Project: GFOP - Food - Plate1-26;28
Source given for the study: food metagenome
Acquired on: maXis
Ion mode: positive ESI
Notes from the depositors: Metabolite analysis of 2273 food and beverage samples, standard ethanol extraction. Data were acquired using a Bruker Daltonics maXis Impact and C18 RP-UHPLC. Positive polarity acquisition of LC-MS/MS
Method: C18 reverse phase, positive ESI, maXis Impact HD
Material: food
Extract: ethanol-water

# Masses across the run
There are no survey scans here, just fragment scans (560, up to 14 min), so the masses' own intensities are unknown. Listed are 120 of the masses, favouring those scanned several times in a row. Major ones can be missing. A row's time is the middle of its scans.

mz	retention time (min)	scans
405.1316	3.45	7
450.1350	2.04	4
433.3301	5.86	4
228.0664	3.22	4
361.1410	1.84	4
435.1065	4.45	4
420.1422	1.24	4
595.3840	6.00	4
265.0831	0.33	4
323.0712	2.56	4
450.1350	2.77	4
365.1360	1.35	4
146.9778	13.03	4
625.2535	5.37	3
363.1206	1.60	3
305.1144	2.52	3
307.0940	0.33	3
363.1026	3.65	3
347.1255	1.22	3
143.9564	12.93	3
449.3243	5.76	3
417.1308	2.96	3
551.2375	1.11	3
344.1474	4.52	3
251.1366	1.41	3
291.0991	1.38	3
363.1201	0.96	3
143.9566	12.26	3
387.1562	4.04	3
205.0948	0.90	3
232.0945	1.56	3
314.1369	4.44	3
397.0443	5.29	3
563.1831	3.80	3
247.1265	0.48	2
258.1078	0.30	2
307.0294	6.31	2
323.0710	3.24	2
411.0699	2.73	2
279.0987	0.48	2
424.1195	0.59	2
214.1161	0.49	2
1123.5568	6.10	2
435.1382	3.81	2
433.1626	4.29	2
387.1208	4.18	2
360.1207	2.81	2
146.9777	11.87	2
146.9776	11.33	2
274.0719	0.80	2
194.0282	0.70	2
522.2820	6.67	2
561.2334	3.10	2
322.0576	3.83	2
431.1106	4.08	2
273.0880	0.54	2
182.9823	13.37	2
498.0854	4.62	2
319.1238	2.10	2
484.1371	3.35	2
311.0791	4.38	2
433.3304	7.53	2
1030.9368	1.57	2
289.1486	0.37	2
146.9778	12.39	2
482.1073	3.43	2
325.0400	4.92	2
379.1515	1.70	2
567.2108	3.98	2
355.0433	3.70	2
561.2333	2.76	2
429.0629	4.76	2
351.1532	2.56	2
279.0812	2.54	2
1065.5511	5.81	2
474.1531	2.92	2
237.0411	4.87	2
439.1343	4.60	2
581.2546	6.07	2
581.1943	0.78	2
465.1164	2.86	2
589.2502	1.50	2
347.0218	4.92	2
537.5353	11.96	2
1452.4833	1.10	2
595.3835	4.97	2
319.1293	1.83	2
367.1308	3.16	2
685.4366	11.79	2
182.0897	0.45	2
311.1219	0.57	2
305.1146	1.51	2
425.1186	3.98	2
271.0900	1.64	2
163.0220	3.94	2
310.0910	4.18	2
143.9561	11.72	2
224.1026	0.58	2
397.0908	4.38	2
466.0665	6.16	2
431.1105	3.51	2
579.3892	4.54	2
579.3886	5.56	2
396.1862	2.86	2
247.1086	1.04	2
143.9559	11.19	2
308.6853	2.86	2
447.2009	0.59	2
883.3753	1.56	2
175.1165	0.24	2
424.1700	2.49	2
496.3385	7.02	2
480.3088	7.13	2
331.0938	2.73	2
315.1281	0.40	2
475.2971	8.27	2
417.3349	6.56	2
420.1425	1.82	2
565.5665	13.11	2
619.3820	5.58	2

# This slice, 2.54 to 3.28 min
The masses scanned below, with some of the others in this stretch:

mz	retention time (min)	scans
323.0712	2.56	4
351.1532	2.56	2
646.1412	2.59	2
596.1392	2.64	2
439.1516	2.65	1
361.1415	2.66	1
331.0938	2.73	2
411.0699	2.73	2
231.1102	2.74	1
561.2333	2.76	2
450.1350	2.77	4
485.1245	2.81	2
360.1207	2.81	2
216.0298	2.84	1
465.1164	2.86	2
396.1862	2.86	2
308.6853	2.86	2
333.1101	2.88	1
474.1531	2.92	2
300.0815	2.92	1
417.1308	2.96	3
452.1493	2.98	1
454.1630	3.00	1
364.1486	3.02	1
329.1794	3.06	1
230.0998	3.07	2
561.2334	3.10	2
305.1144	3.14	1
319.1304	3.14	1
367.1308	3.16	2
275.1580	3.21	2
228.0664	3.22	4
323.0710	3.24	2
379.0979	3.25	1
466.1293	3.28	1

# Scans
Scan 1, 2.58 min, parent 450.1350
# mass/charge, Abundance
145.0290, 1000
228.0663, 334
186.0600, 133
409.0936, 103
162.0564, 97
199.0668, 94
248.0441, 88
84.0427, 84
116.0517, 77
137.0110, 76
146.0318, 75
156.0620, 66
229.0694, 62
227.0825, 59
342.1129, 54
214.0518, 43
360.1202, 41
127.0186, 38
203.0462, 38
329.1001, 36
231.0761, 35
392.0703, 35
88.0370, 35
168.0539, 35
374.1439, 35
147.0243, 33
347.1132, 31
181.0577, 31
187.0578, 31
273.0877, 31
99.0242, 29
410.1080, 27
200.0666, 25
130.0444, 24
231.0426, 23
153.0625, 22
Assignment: Likely formula C17H27N3O7S2 ([M+H]+, ion C17H28N3O7S2+). Confidence 0.89. Class: Carboxylic acids and derivatives.
Fragment ions: 116.0517 C5H10NS+; 186.0600 C4H12NO7+; 228.0663 C13H10NO3+; 360.1202 C14H22N3O6S+ (loss of C3H6OS)
Ranked candidates for C17H27N3O7S2 [M+H]+: 0.17 C=CCSCC(NC(=O)CCC(N)C(=O)NC(C[S+]([O-])CC=C)C(=O)O)C(=O)O (in silico); 0.07 CC=CSCC(NC(=O)C(CS(=O)C=CC)NC(=O)CCC(N)C(=O)O)C(=O)O; 0.76 other

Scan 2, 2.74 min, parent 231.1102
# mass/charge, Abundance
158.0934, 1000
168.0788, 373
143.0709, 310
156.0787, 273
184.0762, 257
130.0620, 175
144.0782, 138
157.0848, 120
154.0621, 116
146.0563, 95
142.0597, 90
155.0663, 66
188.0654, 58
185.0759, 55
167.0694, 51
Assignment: Ion formula probably C13H15N2O2+. This scan alone may not settle the call. Some main peaks are unassigned, so the spectrum may be mixed.

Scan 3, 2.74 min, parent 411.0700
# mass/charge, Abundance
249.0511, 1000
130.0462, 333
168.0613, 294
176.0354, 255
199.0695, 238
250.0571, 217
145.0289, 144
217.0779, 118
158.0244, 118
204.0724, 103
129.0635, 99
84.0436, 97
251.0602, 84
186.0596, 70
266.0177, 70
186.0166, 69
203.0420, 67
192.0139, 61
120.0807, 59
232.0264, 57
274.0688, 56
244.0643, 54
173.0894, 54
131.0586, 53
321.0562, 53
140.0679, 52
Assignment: Fragments with one fitting formula: 120.0807 C8H10N+, 84.0436 C4H6NO+. Formula: undetermined. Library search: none.

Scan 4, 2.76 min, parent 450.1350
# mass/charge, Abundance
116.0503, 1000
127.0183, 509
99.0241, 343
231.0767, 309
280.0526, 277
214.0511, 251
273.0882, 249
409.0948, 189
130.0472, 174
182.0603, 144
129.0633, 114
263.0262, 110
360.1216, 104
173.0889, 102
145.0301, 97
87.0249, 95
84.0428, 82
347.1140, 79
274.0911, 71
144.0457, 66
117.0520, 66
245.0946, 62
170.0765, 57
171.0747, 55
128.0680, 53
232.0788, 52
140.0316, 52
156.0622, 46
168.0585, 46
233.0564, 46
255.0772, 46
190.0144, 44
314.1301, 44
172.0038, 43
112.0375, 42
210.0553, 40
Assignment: Ion formula probably C17H28N3O7S2+. Confidence 0.80.
Fragment ions: 168.0585 C7H10N3S+; 170.0765 C3H12N3O5+; 231.0767 C12H11N2O3+; 233.0564 C11H9N2O4+; 245.0946 C10H17N2O3S+; 255.0772 C14H11N2O3+; 263.0262 C6H15O7S2+ (loss of C11H13N3); 273.0882 C11H17N2O4S+ (loss of C6H11NO3S); 347.1140 C15H23O7S+ (loss of C2H5N3S); 360.1216 C14H22N3O6S+ (loss of C3H6OS); 409.0948 C14H23N3O7S2+•

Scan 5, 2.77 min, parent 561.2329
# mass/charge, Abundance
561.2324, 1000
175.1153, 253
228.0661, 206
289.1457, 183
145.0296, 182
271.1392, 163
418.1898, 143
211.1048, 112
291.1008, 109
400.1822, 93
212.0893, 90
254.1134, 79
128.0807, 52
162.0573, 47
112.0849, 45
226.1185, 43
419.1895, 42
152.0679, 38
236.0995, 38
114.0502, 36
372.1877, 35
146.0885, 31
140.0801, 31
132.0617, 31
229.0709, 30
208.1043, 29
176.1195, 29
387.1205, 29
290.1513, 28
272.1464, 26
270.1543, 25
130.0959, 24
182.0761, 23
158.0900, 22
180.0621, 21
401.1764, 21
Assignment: Fragments with one fitting formula: 128.0807 C5H10N3O+. Formula: undetermined. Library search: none.

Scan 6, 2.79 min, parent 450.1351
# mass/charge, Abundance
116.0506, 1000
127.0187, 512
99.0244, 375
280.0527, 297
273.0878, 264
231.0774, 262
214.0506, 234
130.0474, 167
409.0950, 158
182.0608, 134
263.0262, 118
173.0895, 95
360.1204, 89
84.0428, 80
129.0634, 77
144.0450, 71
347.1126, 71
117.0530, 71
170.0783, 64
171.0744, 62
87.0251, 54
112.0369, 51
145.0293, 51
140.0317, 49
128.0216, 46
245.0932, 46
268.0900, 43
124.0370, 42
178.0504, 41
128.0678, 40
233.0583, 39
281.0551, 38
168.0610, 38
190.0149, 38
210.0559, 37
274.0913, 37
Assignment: Ion formula probably C17H28N3O7S2+. Confidence 0.80. Class: Carboxylic acids and derivatives.
Fragment ions: 87.0251 C4H7S+; 127.0187 C4H5N3S+•; 144.0450 C9H6NO+; 178.0504 C9H8NO3+; 231.0774 C15H9N3+•; 263.0262 C6H15O7S2+ (loss of C11H13N3); 268.0900 C15H14N3S+; 273.0878 C14H13N2O4+; 360.1204 C14H22N3O6S+ (loss of C3H6OS); 409.0950 C14H23N3O7S2+•

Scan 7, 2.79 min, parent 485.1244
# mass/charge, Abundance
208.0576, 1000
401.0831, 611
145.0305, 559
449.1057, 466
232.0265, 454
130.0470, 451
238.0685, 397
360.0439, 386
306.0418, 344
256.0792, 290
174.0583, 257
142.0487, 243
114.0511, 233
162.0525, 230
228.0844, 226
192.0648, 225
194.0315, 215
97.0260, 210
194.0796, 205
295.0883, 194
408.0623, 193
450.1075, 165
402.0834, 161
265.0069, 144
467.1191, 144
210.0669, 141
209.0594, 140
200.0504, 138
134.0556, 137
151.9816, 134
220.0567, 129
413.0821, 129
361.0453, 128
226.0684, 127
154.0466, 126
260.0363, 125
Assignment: Neutral losses: 2 H2O to 449.1057. Fragments with one fitting formula: 142.0487 C6H8NO3+. Formula: undetermined. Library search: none.

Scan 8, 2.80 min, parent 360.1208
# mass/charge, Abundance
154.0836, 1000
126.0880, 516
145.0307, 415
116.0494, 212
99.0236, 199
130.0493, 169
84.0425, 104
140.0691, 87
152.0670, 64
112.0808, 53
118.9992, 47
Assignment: Fragments with one fitting formula: 116.0494 C8H6N+. Formula: undetermined. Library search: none.

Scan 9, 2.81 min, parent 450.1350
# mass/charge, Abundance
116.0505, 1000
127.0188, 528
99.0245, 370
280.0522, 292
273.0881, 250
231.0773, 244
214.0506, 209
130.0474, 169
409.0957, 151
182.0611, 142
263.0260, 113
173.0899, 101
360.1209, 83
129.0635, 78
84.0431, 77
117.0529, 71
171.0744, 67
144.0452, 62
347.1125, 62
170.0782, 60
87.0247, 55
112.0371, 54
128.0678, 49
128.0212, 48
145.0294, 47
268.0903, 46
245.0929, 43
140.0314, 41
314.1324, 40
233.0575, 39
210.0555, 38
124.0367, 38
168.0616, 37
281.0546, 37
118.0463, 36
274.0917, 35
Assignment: Ion formula probably C17H28N3O7S2+. Confidence 0.80.
Fragment ions: 127.0188 C4H5N3S+•; 231.0773 C15H9N3+•; 245.0929 C13H13N2O3+; 263.0260 C6H15O7S2+ (loss of C11H13N3); 268.0903 C15H14N3S+; 273.0881 C11H17N2O4S+ (loss of C6H11NO3S); 360.1209 C14H22N3O6S+ (loss of C3H6OS); 409.0957 C14H23N3O7S2+•

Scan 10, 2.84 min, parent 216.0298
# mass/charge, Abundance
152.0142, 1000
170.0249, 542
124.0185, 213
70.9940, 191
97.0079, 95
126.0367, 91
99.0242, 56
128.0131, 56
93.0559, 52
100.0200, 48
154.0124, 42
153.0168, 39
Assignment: Neutral losses: CH2O2 to 170.0249, CH2O2 + H2O to 152.0142. Formula: undetermined. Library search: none.

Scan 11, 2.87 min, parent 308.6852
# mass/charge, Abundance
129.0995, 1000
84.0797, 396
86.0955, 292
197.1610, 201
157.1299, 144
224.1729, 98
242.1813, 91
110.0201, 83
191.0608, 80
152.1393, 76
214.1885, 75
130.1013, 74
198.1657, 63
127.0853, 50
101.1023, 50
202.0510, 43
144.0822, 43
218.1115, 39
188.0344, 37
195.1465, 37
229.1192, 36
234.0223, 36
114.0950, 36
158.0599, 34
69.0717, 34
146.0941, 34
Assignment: Fragments with one fitting formula: 86.0955 C5H12N+, 84.0797 C5H10N+. Formula: undetermined. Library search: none.

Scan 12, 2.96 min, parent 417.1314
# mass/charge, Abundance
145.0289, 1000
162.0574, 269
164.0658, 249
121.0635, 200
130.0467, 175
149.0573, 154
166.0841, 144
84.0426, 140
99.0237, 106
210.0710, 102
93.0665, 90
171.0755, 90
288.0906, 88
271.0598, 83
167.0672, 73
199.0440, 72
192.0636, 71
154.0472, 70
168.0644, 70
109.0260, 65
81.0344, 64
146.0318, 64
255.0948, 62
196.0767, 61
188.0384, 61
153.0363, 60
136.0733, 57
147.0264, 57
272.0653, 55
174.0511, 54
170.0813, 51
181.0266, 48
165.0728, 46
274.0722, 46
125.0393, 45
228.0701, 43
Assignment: Fragments with one fitting formula: 171.0755 C7H11N2O3+, 170.0813 C8H12NO3+. Formula: undetermined. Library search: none.

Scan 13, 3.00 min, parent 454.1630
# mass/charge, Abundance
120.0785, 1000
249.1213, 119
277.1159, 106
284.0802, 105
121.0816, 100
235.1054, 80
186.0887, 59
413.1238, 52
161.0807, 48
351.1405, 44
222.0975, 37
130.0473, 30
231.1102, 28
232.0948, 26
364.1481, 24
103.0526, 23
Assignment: Likely formula C20H27N3O7S ([M+H]+, ion C20H28N3O7S+). Confidence 0.82. Class: Carboxylic acids and derivatives.
Fragment ions: 161.0807 C7H13O4+; 249.1213 C13H17N2O3+; 284.0802 C9H18NO7S+ (loss of C11H10N2)
Ranked candidates for C20H27N3O7S [M+H]+: 0.16 C=CC[S+]([O-])CC(NC(=O)C(Cc1ccccc1)NC(=O)CCC(N)C(=O)O)C(=O)O (in silico); 0.84 other

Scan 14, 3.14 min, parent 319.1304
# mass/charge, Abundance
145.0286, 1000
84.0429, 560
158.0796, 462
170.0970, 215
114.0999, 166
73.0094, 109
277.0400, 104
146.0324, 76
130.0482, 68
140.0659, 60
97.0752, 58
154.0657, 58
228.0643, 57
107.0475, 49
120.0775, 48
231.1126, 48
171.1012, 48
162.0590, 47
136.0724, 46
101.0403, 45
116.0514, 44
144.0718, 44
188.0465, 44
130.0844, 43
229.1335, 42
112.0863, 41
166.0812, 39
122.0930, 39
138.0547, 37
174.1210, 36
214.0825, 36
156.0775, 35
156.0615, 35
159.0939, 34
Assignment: Likely formula C13H22N2O5S ([M+H]+, ion C13H23N2O5S+).

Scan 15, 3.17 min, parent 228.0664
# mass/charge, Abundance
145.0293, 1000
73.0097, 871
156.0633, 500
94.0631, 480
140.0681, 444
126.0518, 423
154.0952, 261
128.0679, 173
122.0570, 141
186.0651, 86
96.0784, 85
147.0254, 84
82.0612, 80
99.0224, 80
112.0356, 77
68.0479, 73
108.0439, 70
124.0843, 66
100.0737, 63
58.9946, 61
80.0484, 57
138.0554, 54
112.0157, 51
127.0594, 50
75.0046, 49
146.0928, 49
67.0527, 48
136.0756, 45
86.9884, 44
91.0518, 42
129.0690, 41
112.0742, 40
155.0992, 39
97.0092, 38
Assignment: Fragments with one fitting formula: 80.0484 C5H6N+. Formula: undetermined. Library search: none.

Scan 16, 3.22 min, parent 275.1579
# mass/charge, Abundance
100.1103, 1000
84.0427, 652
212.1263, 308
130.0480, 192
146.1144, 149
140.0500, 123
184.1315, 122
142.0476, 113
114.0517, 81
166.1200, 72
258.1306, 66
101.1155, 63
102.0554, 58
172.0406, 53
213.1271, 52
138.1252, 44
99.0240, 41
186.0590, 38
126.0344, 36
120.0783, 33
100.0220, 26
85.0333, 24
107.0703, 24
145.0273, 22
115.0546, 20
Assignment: Formula: undetermined. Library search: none.

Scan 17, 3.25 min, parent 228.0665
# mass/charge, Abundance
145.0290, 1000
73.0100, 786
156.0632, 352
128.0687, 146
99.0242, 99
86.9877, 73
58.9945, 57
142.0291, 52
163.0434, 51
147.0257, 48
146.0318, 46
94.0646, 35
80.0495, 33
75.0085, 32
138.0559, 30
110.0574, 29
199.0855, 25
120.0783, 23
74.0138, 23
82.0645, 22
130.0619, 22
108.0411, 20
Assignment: Ion formula probably C10H14NO3S+. Confidence 0.63.
Fragment ions: 58.9945 C2H3S+ (loss of C8H11NO3); 73.0100 C3H5S+ (loss of C7H9NO3); 147.0257 C9H7S+

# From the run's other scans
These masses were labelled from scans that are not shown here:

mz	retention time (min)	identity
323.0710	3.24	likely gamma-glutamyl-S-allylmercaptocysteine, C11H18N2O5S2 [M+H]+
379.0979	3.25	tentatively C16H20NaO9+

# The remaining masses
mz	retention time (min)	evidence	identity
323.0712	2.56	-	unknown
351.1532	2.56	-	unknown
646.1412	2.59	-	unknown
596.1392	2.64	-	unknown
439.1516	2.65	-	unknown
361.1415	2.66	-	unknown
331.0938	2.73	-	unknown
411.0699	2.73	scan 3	unknown
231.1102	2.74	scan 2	tentatively C13H15N2O2+ (the spectrum may be mixed)
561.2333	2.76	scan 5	unknown
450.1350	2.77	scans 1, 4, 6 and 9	probably C17H27N3O7S2 [M+H]+
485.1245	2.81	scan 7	unknown
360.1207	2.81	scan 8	unknown
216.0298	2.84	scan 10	unknown
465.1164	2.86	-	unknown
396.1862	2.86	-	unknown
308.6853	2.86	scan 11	unknown
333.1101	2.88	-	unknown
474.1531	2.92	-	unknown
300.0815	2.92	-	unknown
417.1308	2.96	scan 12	unknown
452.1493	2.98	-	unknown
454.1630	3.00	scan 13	probably C20H27N3O7S [M+H]+
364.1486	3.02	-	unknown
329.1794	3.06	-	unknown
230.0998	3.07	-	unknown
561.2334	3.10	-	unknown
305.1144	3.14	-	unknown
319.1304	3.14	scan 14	probably C13H22N2O5S [M+H]+
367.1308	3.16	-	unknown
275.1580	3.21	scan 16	unknown
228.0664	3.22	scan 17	tentatively C10H14NO3S+
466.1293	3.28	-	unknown